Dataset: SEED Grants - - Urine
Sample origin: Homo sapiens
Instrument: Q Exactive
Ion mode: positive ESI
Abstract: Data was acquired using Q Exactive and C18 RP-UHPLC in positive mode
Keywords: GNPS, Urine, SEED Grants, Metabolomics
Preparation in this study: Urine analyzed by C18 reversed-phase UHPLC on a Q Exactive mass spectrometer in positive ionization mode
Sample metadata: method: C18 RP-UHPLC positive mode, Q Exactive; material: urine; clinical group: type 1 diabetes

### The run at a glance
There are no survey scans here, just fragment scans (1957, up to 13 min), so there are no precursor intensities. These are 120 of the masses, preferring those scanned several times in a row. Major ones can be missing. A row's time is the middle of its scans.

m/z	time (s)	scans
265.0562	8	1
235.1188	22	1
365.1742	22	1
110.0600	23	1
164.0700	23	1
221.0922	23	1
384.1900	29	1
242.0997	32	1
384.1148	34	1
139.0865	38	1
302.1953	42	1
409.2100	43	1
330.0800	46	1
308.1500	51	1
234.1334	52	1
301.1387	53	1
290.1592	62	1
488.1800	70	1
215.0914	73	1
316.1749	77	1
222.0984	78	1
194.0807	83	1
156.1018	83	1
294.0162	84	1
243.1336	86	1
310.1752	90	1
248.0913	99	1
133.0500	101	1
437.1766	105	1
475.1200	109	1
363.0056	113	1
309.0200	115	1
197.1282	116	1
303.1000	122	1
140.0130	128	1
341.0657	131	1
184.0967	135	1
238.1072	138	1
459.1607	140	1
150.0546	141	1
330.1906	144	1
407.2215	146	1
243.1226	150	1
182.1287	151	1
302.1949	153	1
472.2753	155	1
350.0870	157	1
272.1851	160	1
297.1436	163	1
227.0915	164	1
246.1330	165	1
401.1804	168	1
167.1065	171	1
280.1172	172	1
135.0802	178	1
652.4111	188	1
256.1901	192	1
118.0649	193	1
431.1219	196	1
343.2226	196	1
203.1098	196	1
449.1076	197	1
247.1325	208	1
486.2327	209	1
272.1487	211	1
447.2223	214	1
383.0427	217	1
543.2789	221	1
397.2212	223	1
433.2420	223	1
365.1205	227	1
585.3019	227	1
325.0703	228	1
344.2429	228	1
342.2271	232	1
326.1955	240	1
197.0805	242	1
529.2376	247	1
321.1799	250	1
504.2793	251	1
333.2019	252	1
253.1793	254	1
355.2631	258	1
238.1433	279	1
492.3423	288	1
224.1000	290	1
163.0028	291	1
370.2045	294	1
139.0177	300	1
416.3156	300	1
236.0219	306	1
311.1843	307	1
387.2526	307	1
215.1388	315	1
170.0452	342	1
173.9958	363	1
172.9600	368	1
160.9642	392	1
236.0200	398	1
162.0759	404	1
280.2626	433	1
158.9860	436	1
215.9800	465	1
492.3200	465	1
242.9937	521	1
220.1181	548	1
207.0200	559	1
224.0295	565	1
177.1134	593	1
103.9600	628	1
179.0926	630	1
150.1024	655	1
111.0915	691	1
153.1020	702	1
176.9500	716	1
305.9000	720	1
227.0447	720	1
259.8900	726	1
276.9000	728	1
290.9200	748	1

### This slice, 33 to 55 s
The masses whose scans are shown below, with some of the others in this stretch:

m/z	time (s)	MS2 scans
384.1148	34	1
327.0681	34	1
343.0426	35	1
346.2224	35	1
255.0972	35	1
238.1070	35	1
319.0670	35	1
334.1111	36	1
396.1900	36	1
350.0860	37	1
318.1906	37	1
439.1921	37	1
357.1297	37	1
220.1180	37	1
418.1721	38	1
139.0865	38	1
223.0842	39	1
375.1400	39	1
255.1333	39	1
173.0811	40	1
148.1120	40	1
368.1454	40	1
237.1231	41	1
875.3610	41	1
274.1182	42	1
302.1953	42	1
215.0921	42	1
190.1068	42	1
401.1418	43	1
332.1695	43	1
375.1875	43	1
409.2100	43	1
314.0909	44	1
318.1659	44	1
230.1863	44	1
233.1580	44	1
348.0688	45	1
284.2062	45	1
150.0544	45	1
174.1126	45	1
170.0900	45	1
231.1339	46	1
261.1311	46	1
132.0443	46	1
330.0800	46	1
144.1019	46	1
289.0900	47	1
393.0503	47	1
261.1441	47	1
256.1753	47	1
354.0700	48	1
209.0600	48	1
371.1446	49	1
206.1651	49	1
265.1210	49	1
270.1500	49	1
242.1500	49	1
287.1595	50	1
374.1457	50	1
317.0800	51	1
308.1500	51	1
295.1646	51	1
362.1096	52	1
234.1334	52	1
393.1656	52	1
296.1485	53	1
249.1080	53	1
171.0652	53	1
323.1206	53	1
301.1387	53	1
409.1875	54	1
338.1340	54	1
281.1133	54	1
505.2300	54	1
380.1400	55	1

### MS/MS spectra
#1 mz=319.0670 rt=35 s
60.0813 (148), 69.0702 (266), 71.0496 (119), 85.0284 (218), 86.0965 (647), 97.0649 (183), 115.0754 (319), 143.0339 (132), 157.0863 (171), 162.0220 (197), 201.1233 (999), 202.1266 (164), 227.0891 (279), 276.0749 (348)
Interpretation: Low-mass fragments fit 157.0863 C8H13O3+, 115.0754 C6H11O2+, 97.0649 C6H9O+, 86.0965 C5H12N+, 85.0284 C4H5O2+, 71.0496 C4H7O+, 69.0702 C5H9+, 60.0813 C3H10N+. Often a marker: 86.0965 (leucine or isoleucine immonium), 85.0284 (the acylcarnitine marker); isomers are possible.

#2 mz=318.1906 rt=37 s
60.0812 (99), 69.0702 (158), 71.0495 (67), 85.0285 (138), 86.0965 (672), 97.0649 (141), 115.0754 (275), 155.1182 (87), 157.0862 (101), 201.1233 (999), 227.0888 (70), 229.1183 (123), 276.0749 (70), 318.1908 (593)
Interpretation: C15H28NO6+; most likely C15H27NO6 as [M+H]+. No structure assigned. Confidence 0.85.
Assigned peaks: 60.0812 = C3H10N+; 69.0702 = C5H9+; 71.0495 = C4H7O+; 85.0285 = C4H5O2+; 86.0965 = C5H12N+; 97.0649 = C6H9O+; 115.0754 = C6H11O2+; 157.0862 = C8H13O3+; 318.1908 = precursor

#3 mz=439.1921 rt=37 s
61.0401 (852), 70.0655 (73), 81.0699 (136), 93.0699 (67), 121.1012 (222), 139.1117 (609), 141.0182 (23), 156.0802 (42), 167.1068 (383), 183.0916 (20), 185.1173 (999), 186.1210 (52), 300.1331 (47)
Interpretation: Formula candidates: C17H31N2O11+ 0.59. If C17H31N2O11+: fragment formulas: 185.1173 C10H17O3+, 167.1068 C10H15O2+, 156.0802 C11H10N+, 139.1117 C9H15O+, 121.1012 C9H13+, 93.0699 C7H9+, 81.0699 C6H9+, 70.0655 C4H8N+.

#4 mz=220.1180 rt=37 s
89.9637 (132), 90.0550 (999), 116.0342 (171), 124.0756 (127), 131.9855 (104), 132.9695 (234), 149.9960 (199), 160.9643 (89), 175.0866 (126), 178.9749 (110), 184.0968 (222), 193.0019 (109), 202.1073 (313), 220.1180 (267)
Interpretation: [M+H]+ of C9H17NO5; best candidate, uncertain: pantothenic acid, CC(C)(CO)C(O)C(=O)NCCC(=O)O. Confidence 0.58.
Assigned peaks: 90.0550 = C3H8NO2+; 116.0342 = C4H6NO3+; 124.0756 = C7H10NO+; 184.0968 = C9H14NO3+ (loss of 2 H2O); 202.1073 = C9H16NO4+ (loss of H2O); 220.1180 = precursor
Ranked candidates for C9H17NO5 [M+H]+: pantothenic acid, CC(C)(CO)C(O)C(=O)NCCC(=O)O, p=58%; COC(=O)CNC(=O)C(O)C(C)(C)CO, p=4%; not listed, p=38%

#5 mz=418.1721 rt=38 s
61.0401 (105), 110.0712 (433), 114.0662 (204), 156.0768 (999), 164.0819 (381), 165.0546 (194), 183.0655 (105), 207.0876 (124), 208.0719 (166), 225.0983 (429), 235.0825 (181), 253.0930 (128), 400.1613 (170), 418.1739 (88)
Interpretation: [M+H]+ of C19H23N5O6; a weak lead is NC(CC(=O)O)C(=O)NC(Cc1cnc[nH]1)C(=O)NC(Cc1ccccc1)C(=O)O or something close to it. Confidence 0.52.
Assigned peaks: 110.0712 = C5H8N3+; 114.0662 = C4H8N3O+; 156.0768 = C6H10N3O2+; 164.0819 = C8H10N3O+; 165.0546 = C9H9O3+; 207.0876 = C9H11N4O2+; 208.0719 = C9H10N3O3+; 225.0983 = C9H13N4O3+; 235.0825 = C10H11N4O3+; 253.0930 = C10H13N4O4+; 400.1613 = C19H22N5O5+ (loss of H2O); 418.1739 = precursor
Ranked candidates for C19H23N5O6 [M+H]+: NC(CC(=O)O)C(=O)NC(Cc1cnc[nH]1)C(=O)NC(Cc1ccccc1)C(=O)O, p=26%; not listed, p=74%

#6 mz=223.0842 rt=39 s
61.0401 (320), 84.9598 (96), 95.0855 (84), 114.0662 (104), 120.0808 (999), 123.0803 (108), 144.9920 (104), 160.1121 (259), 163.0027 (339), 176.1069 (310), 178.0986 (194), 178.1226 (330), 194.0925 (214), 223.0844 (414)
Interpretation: C9H16KN2O2+; most likely C9H16N2O2 as [M+K]+. No structure assigned. Another ion of the same compound would help confirm this. Confidence 0.77.
Assigned peaks: 95.0855 = C7H11+; 120.0808 = C8H10N+; 123.0803 = C8H11O+; 144.9920 = C6H4KNO+•; 163.0027 = C6H6KNO2+•; 223.0844 = precursor

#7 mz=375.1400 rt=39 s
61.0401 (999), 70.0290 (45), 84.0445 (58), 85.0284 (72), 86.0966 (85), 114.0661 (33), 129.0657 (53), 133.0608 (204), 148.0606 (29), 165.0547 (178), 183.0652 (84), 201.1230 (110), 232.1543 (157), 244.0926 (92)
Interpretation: Low-mass fragments fit 129.0657 C5H9N2O2+, 86.0966 C5H12N+, 85.0284 C4H5O2+, 84.0445 C4H6NO+. Formula candidates: C15H23N2O9+ 0.45; C16H27N2O4S2+ 0.12.

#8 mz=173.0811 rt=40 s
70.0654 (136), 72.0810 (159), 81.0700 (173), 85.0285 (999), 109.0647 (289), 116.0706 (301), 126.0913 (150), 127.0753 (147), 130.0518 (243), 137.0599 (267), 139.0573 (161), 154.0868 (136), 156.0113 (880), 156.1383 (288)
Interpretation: Precursor loses 2 H2O to 137.0599, CH2O2 to 127.0753, CH2O2 + H2O to 109.0647. Low-mass fragments fit 127.0753 C7H11O2+, 116.0706 C5H10NO2+, 109.0647 C7H9O+, 85.0285 C4H5O2+, 81.0700 C6H9+, 70.0654 C4H8N+.

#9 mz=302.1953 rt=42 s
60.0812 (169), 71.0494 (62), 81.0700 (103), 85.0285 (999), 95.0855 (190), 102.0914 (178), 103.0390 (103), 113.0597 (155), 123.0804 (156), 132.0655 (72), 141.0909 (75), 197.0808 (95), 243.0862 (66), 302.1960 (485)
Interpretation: [M+H]+ of CAR 8:1;O, C15H27NO5 (rule-based lipid annotation). Only the carbons, unsaturation and extra oxygens of the chain are known.
Assigned peaks: 60.0812 = C3H10N+; 71.0494 = C4H7O+; 81.0700 = C6H9+; 85.0285 = C4H5O2+; 95.0855 = C7H11+; 102.0914 = C5H12NO+; 103.0390 = C4H7O3+; 113.0597 = C6H9O2+; 123.0804 = C8H11O+; 132.0655 = C5H10NO3+; 141.0909 = C8H13O2+; 302.1960 = precursor

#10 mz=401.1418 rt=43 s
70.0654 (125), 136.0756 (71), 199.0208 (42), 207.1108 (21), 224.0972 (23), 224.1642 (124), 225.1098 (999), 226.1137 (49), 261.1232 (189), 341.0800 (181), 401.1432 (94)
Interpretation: Precursor loses C6H8O6 to 225.1098. Low-mass fragments fit 136.0756 C8H10NO+, 70.0654 C4H8N+.

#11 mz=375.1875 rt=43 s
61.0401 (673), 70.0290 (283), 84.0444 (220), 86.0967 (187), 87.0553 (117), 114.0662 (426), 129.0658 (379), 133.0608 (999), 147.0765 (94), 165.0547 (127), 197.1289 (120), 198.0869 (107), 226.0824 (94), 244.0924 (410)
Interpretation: C15H27N4O7+; most likely C15H26N4O7 as [M+H]+. No structure assigned. This scan alone may not settle the call. Confidence 0.89.
Assigned peaks: 70.0290 = C3H4NO+; 84.0444 = C4H6NO+; 86.0967 = C5H12N+; 87.0553 = C3H7N2O+; 114.0662 = C4H8N3O+; 129.0658 = C5H9N2O2+; 133.0608 = C4H9N2O3+; 147.0765 = C5H11N2O3+; 165.0547 = C9H9O3+; 197.1289 = C10H17N2O2+; 198.0869 = C8H12N3O3+; 226.0824 = C9H12N3O4+; 244.0924 = C9H14N3O5+

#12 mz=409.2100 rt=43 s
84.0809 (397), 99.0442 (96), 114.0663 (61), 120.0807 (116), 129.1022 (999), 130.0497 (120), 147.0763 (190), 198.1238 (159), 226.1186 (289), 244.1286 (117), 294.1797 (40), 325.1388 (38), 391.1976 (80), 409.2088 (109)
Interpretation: [M+H]+ of C19H28N4O6; a weak lead is Asp-Lys-Phe, NCCCCC(NC(=O)C(N)CC(=O)O)C(=O)NC(Cc1ccccc1)C(=O)O or something close to it. Confidence 0.59.
Assigned peaks: 84.0809 = C5H10N+; 99.0442 = C5H7O2+; 114.0663 = C4H8N3O+; 120.0807 = C8H10N+; 129.1022 = C6H13N2O+; 130.0497 = C5H8NO3+; 147.0763 = C5H11N2O3+; 198.1238 = C9H16N3O2+; 226.1186 = C10H16N3O3+; 244.1286 = C10H18N3O4+; 391.1976 = C19H27N4O5+ (loss of H2O); 409.2088 = precursor

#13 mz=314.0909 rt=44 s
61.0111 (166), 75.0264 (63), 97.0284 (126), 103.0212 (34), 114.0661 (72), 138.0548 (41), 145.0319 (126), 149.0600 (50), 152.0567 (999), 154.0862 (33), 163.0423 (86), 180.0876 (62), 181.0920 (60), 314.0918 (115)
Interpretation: Formula candidates: C11H16N5O4S+ 0.66. Top candidate: [M+H]+ of C11H15N5O4S. If C11H16N5O4S+: assigned ions: 180.0876 C7H10N5O+, 163.0423 C6H11O3S+, 152.0567 C5H6N5O+, 145.0319 C6H9O2S+, 138.0548 C7H8NO2+, 114.0661 C4H8N3O+, 97.0284 C5H5O2+, 75.0264 C3H7S+, 61.0111 C2H5S+. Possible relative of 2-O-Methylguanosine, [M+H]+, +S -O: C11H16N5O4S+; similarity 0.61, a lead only.

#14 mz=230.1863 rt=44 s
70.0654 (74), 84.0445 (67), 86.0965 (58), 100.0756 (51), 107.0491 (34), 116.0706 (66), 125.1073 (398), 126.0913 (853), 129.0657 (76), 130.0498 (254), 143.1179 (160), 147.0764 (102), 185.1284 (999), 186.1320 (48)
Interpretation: Tentative composition C11H24N3O2+. Confidence 0.81.
Assigned peaks: 70.0654 = C4H8N+; 84.0445 = C4H6NO+; 86.0965 = C5H12N+; 100.0756 = C5H10NO+; 116.0706 = C5H10NO2+; 125.1073 = C7H13N2+; 126.0913 = C7H12NO+; 129.0657 = C5H9N2O2+; 143.1179 = C7H15N2O+ (loss of C4H9NO); 185.1284 = C9H17N2O2+ (loss of C2H7N)

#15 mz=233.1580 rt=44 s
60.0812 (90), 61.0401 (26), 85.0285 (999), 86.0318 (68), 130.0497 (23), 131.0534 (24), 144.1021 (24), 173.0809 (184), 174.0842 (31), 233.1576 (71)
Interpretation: Ion formula C11H22NO4+; adduct and structure open. What was isolated is the M+1 isotope of that ion. Confidence 0.92.

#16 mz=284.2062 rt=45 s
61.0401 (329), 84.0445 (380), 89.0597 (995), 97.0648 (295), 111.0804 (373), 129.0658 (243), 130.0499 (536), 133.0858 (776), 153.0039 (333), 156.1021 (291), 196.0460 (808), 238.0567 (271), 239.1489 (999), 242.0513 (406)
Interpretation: Ion formula C12H30NO6+; adduct and structure open. This scan alone may not settle the call. Confidence 0.93.
Assigned peaks: 89.0597 = C4H9O2+; 97.0648 = C6H9O+; 111.0804 = C7H11O+; 133.0858 = C6H13O3+; 156.1021 = C8H14NO2+; 239.1489 = C10H23O6+ (loss of C2H7N)

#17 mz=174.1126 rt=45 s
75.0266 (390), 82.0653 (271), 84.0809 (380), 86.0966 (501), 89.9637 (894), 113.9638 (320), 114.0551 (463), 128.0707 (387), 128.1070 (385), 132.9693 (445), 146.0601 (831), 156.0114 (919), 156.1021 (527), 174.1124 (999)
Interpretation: C8H16NO3+; most likely C8H15NO3 as [M+H]+. No structure assigned. Confidence 0.90.
Assigned peaks: 82.0653 = C5H8N+ (loss of C3H8O3); 84.0809 = C5H10N+ (loss of C3H6O3); 86.0966 = C5H12N+ (loss of C3H4O3); 114.0551 = C5H8NO2+ (loss of C3H8O); 128.0707 = C6H10NO2+ (loss of C2H6O); 128.1070 = C7H14NO+ (loss of CH2O2); 156.1021 = C8H14NO2+ (loss of H2O); 174.1124 = precursor

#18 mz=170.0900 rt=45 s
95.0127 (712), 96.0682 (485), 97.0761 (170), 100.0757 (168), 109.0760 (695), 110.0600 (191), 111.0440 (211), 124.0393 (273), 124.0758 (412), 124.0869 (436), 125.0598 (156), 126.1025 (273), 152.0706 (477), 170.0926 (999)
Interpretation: Low-mass fragments fit 100.0757 C5H10NO+.

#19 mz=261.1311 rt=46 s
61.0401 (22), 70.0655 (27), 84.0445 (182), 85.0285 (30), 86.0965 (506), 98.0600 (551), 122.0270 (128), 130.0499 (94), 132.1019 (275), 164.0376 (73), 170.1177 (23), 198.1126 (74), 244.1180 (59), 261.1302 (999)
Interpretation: Low-mass fragments fit 132.1019 C6H14NO2+, 98.0600 C5H8NO+, 86.0965 C5H12N+, 84.0445 C4H6NO+. Often a marker: 86.0965 (leucine or isoleucine immonium), 84.0445 (glutamate or glutamine fragment); isomers are possible.

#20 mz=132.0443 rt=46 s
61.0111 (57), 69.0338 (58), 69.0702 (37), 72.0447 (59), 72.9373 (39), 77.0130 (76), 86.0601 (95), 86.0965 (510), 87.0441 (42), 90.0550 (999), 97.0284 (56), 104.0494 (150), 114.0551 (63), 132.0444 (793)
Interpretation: Ion formula C8H6NO+; adduct and structure open. Another ion of the same compound would help confirm this. Some main peaks are unassigned, so the spectrum may be mixed.

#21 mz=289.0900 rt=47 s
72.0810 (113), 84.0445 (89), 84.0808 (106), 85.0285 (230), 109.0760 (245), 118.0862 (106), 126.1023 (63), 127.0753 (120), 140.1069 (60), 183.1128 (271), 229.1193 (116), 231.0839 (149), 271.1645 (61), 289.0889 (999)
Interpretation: Low-mass fragments fit 127.0753 C7H11O2+, 126.1023 C6H12N3+, 118.0862 C5H12NO2+, 109.0760 C6H9N2+, 85.0285 C4H5O2+, 84.0808 C5H10N+, 84.0445 C4H6NO+, 72.0810 C4H10N+. Often a marker: 84.0808 (lysine or pipecolate immonium), 84.0445 (glutamate or glutamine fragment); isomers are possible.

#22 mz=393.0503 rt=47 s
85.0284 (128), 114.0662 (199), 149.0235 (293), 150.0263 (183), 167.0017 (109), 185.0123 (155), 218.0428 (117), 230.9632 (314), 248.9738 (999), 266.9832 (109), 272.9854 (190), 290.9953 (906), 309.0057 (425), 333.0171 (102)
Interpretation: Low-mass fragments fit 114.0662 C4H8N3O+, 85.0284 C4H5O2+.

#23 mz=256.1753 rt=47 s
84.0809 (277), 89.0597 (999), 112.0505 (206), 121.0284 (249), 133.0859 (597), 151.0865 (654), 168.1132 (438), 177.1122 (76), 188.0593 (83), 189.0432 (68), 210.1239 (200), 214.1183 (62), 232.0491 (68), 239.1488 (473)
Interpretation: Tentative composition C10H26NO6+. Confidence 0.80.
Assigned peaks: 84.0809 = C5H10N+; 89.0597 = C4H9O2+; 133.0859 = C6H13O3+; 177.1122 = C8H17O4+; 239.1488 = C10H23O6+ (loss of NH3)

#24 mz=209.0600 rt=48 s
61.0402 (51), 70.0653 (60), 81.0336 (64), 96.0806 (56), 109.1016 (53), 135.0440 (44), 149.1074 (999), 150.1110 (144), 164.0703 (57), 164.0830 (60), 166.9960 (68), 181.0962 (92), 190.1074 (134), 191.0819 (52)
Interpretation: Low-mass fragments fit 70.0653 C4H8N+.

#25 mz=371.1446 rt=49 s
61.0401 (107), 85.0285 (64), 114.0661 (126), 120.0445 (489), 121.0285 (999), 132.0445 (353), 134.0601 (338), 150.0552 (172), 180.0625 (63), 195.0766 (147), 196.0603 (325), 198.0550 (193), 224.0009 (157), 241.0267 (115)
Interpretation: C16H23N2O8+; most likely C16H22N2O8 as [M+H]+. No structure assigned. Confidence 0.74.
Assigned peaks: 85.0285 = C4H5O2+; 120.0445 = C7H6NO+; 121.0285 = C7H5O2+; 132.0445 = C8H6NO+; 134.0601 = C8H8NO+; 150.0552 = C8H8NO2+; 195.0766 = C9H11N2O3+; 196.0603 = C9H10NO4+; 198.0550 = C12H8NO2+

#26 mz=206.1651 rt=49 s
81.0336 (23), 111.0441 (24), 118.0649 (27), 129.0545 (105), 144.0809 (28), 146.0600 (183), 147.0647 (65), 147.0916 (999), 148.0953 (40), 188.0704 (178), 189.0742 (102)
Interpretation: Tentative composition C12H20N3+. Another ion of the same compound would help confirm this. Confidence 0.67.
Assigned peaks: 147.0916 = C9H11N2+ (loss of C3H9N)

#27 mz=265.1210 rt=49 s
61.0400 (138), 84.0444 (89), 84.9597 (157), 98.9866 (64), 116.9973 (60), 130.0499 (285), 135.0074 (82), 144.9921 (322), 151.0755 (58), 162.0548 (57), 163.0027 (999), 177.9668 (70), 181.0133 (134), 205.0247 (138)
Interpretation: Low-mass fragments fit 130.0499 C5H8NO3+, 84.0444 C4H6NO+.

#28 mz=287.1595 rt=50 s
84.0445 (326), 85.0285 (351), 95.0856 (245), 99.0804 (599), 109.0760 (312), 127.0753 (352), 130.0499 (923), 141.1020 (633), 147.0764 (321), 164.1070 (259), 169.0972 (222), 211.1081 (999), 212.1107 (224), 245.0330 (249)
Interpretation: C13H23N2O5+; most likely C13H22N2O5 as [M+H]+. No structure assigned. Confidence 0.89.
Assigned peaks: 84.0445 = C4H6NO+; 85.0285 = C4H5O2+; 95.0856 = C7H11+; 99.0804 = C6H11O+; 109.0760 = C6H9N2+; 127.0753 = C7H11O2+; 130.0499 = C5H8NO3+; 141.1020 = C7H13N2O+; 147.0764 = C5H11N2O3+; 164.1070 = C10H14NO+; 169.0972 = C8H13N2O2+; 211.1081 = C10H15N2O3+ (loss of C3H8O2)

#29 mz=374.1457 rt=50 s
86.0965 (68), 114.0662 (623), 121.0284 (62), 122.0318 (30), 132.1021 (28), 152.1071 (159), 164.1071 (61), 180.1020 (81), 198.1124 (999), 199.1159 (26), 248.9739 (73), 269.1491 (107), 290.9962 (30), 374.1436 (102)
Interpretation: Low-mass fragments fit 164.1071 C10H14NO+, 152.1071 C9H14NO+, 114.0662 C4H8N3O+, 86.0965 C5H12N+. Formula candidates: C17H20N5O5+ 0.42.

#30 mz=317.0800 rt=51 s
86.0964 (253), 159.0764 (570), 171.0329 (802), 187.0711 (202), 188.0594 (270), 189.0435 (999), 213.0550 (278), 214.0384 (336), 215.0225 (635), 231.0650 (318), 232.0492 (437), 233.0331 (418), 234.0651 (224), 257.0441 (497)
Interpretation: Low-mass fragments fit 159.0764 C6H11N2O3+, 86.0964 C5H12N+. Often a marker: 86.0964 (leucine or isoleucine immonium); isomers are possible.

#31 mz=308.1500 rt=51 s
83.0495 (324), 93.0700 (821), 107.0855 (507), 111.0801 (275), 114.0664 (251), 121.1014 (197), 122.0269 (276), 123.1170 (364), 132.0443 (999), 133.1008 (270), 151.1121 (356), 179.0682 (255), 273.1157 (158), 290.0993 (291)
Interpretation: Low-mass fragments fit 151.1121 C10H15O+, 133.1008 C10H13+, 123.1170 C9H15+, 121.1014 C9H13+, 107.0855 C8H11+, 93.0700 C7H9+, 83.0495 C5H7O+.

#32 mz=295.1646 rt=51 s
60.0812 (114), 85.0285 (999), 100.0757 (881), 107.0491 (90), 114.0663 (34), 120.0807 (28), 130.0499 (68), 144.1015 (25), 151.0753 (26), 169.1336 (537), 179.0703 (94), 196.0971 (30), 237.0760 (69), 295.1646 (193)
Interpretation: Formula candidates: C15H23N2O4+ 0.87. Top candidate: [M+H]+ of C15H22N2O4. If C15H23N2O4+: assigned product ions: 179.0703 C10H11O3+, 169.1336 C9H17N2O+, 130.0499 C5H8NO3+, 107.0491 C7H7O+, 100.0757 C5H10NO+, 85.0285 C4H5O2+, 60.0812 C3H10N+.

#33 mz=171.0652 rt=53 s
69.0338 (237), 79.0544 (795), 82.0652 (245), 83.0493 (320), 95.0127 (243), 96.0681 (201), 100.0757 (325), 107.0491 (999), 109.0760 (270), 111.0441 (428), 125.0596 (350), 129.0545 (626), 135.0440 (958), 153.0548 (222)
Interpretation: [M+H]+ of C8H10O4; best candidate, uncertain: 3,4-dihydroxyphenylglycol, OCC(O)c1ccc(O)c(O)c1. Confidence 0.60.
Assigned peaks: 69.0338 = C4H5O+; 79.0544 = C6H7+ (loss of C2H4O4); 83.0493 = C5H7O+ (loss of C3H4O3); 95.0127 = C5H3O2+ (loss of C3H8O2); 107.0491 = C7H7O+ (loss of CH2O2 + H2O); 111.0441 = C6H7O2+ (loss of C2H4O2); 125.0596 = C7H9O2+ (loss of CH2O2); 129.0545 = C6H9O3+ (loss of C2H2O); 135.0440 = C8H7O2+ (loss of 2 H2O); 153.0548 = C8H9O3+ (loss of H2O)
Ranked candidates for C8H10O4 [M+H]+: 3,4-dihydroxyphenylglycol, OCC(O)c1ccc(O)c(O)c1, p=60%; 1,6-Dihydroxy-4-methylcyclohexa-2,4-diene-1-carboxylic acid, CC1=CC(O)C(O)(C(=O)O)C=C1, p=8%; 1,6-dihydroxy-2-methylcyclohexa-2,4-dienecarboxylic acid, CC1=CC=CC(O)C1(O)C(=O)O, p=4%; not listed, p=28%

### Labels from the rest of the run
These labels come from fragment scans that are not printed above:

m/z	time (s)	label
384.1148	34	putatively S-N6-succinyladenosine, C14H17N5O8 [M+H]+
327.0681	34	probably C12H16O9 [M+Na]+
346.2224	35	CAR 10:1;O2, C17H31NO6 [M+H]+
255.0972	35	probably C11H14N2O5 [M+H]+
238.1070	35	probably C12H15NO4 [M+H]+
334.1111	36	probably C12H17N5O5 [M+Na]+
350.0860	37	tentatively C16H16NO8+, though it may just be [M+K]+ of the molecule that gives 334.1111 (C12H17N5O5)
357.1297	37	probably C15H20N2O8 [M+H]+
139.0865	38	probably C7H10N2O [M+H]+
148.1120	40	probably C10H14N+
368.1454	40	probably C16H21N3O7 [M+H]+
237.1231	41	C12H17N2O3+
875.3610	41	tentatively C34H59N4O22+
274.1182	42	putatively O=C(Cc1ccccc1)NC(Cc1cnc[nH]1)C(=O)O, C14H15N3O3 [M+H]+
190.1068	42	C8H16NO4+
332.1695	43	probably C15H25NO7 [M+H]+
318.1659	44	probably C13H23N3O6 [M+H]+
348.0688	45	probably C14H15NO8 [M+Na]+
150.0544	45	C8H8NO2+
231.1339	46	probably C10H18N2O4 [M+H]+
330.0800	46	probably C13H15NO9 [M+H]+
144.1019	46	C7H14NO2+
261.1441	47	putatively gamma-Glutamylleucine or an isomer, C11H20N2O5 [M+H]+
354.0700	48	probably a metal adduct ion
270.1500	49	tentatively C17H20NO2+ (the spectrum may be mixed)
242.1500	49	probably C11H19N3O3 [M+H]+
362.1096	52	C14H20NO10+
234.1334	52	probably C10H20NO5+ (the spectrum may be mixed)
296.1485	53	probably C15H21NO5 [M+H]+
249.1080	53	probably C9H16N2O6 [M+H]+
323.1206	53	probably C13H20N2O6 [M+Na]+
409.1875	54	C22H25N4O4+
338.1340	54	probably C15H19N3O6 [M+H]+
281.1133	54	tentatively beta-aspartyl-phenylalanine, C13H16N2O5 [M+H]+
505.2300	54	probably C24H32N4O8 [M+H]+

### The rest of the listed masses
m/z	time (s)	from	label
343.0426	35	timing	probably [M+K]+ of the molecule that gives 327.0681 (C12H16O9)
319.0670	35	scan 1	unknown
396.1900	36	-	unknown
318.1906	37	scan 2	probably C15H27NO6 [M+H]+
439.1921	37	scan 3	unknown
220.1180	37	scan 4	tentatively pantothenic acid, C9H17NO5 [M+H]+
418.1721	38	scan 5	tentatively NC(CC(=O)O)C(=O)NC(Cc1cnc[nH]1)C(=O)NC(Cc1ccccc1)C(=O)O or an isomer, C19H23N5O6 [M+H]+
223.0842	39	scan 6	probably C9H16N2O2 [M+K]+
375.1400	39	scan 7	unknown
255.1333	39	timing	probably [M+NH4]+ of the molecule that gives 238.1070 (C12H15NO4)
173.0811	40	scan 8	unknown
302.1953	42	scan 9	CAR 8:1;O, C15H27NO5 [M+H]+
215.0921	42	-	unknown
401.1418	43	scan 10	unknown
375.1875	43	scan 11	probably C15H26N4O7 [M+H]+
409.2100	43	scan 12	tentatively Asp-Lys-Phe or an isomer, C19H28N4O6 [M+H]+
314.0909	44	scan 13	unknown
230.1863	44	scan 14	tentatively C11H24N3O2+
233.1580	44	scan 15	perhaps an isotope peak of C11H22NO4+
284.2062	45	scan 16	probably C12H30NO6+
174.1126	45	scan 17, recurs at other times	probably C8H15NO3 [M+H]+ (perhaps background, or a peak's tail)
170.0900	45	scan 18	unknown
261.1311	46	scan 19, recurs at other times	unknown (perhaps background, or a peak's tail)
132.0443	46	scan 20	probably C8H6NO+ (the spectrum may be mixed)
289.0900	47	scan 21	unknown
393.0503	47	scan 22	unknown
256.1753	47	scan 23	tentatively C10H26NO6+
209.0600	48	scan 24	unknown
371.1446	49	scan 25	probably C16H22N2O8 [M+H]+
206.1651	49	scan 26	tentatively C12H20N3+
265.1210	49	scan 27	unknown
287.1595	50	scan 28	probably C13H22N2O5 [M+H]+
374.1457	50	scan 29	unknown
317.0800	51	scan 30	unknown
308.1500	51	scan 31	unknown
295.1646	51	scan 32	unknown
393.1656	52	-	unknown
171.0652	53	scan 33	tentatively 3,4-dihydroxyphenylglycol, C8H10O4 [M+H]+
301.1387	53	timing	probably [M+H]+ of the molecule that gives 323.1206 (C13H20N2O6)
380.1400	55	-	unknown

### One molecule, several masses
- At 34 s, 2 masses probably come from one molecule, C12H16O9: 327.0681 [M+Na]+ and 343.0426 [M+K]+.
- At 35 s, 2 masses probably come from one molecule, C12H15NO4: 238.1070 [M+H]+ and 255.1333 [M+NH4]+.
- At 53 s, 2 masses probably come from one molecule, C13H20N2O6: 323.1206 [M+Na]+ and 301.1387 [M+H]+.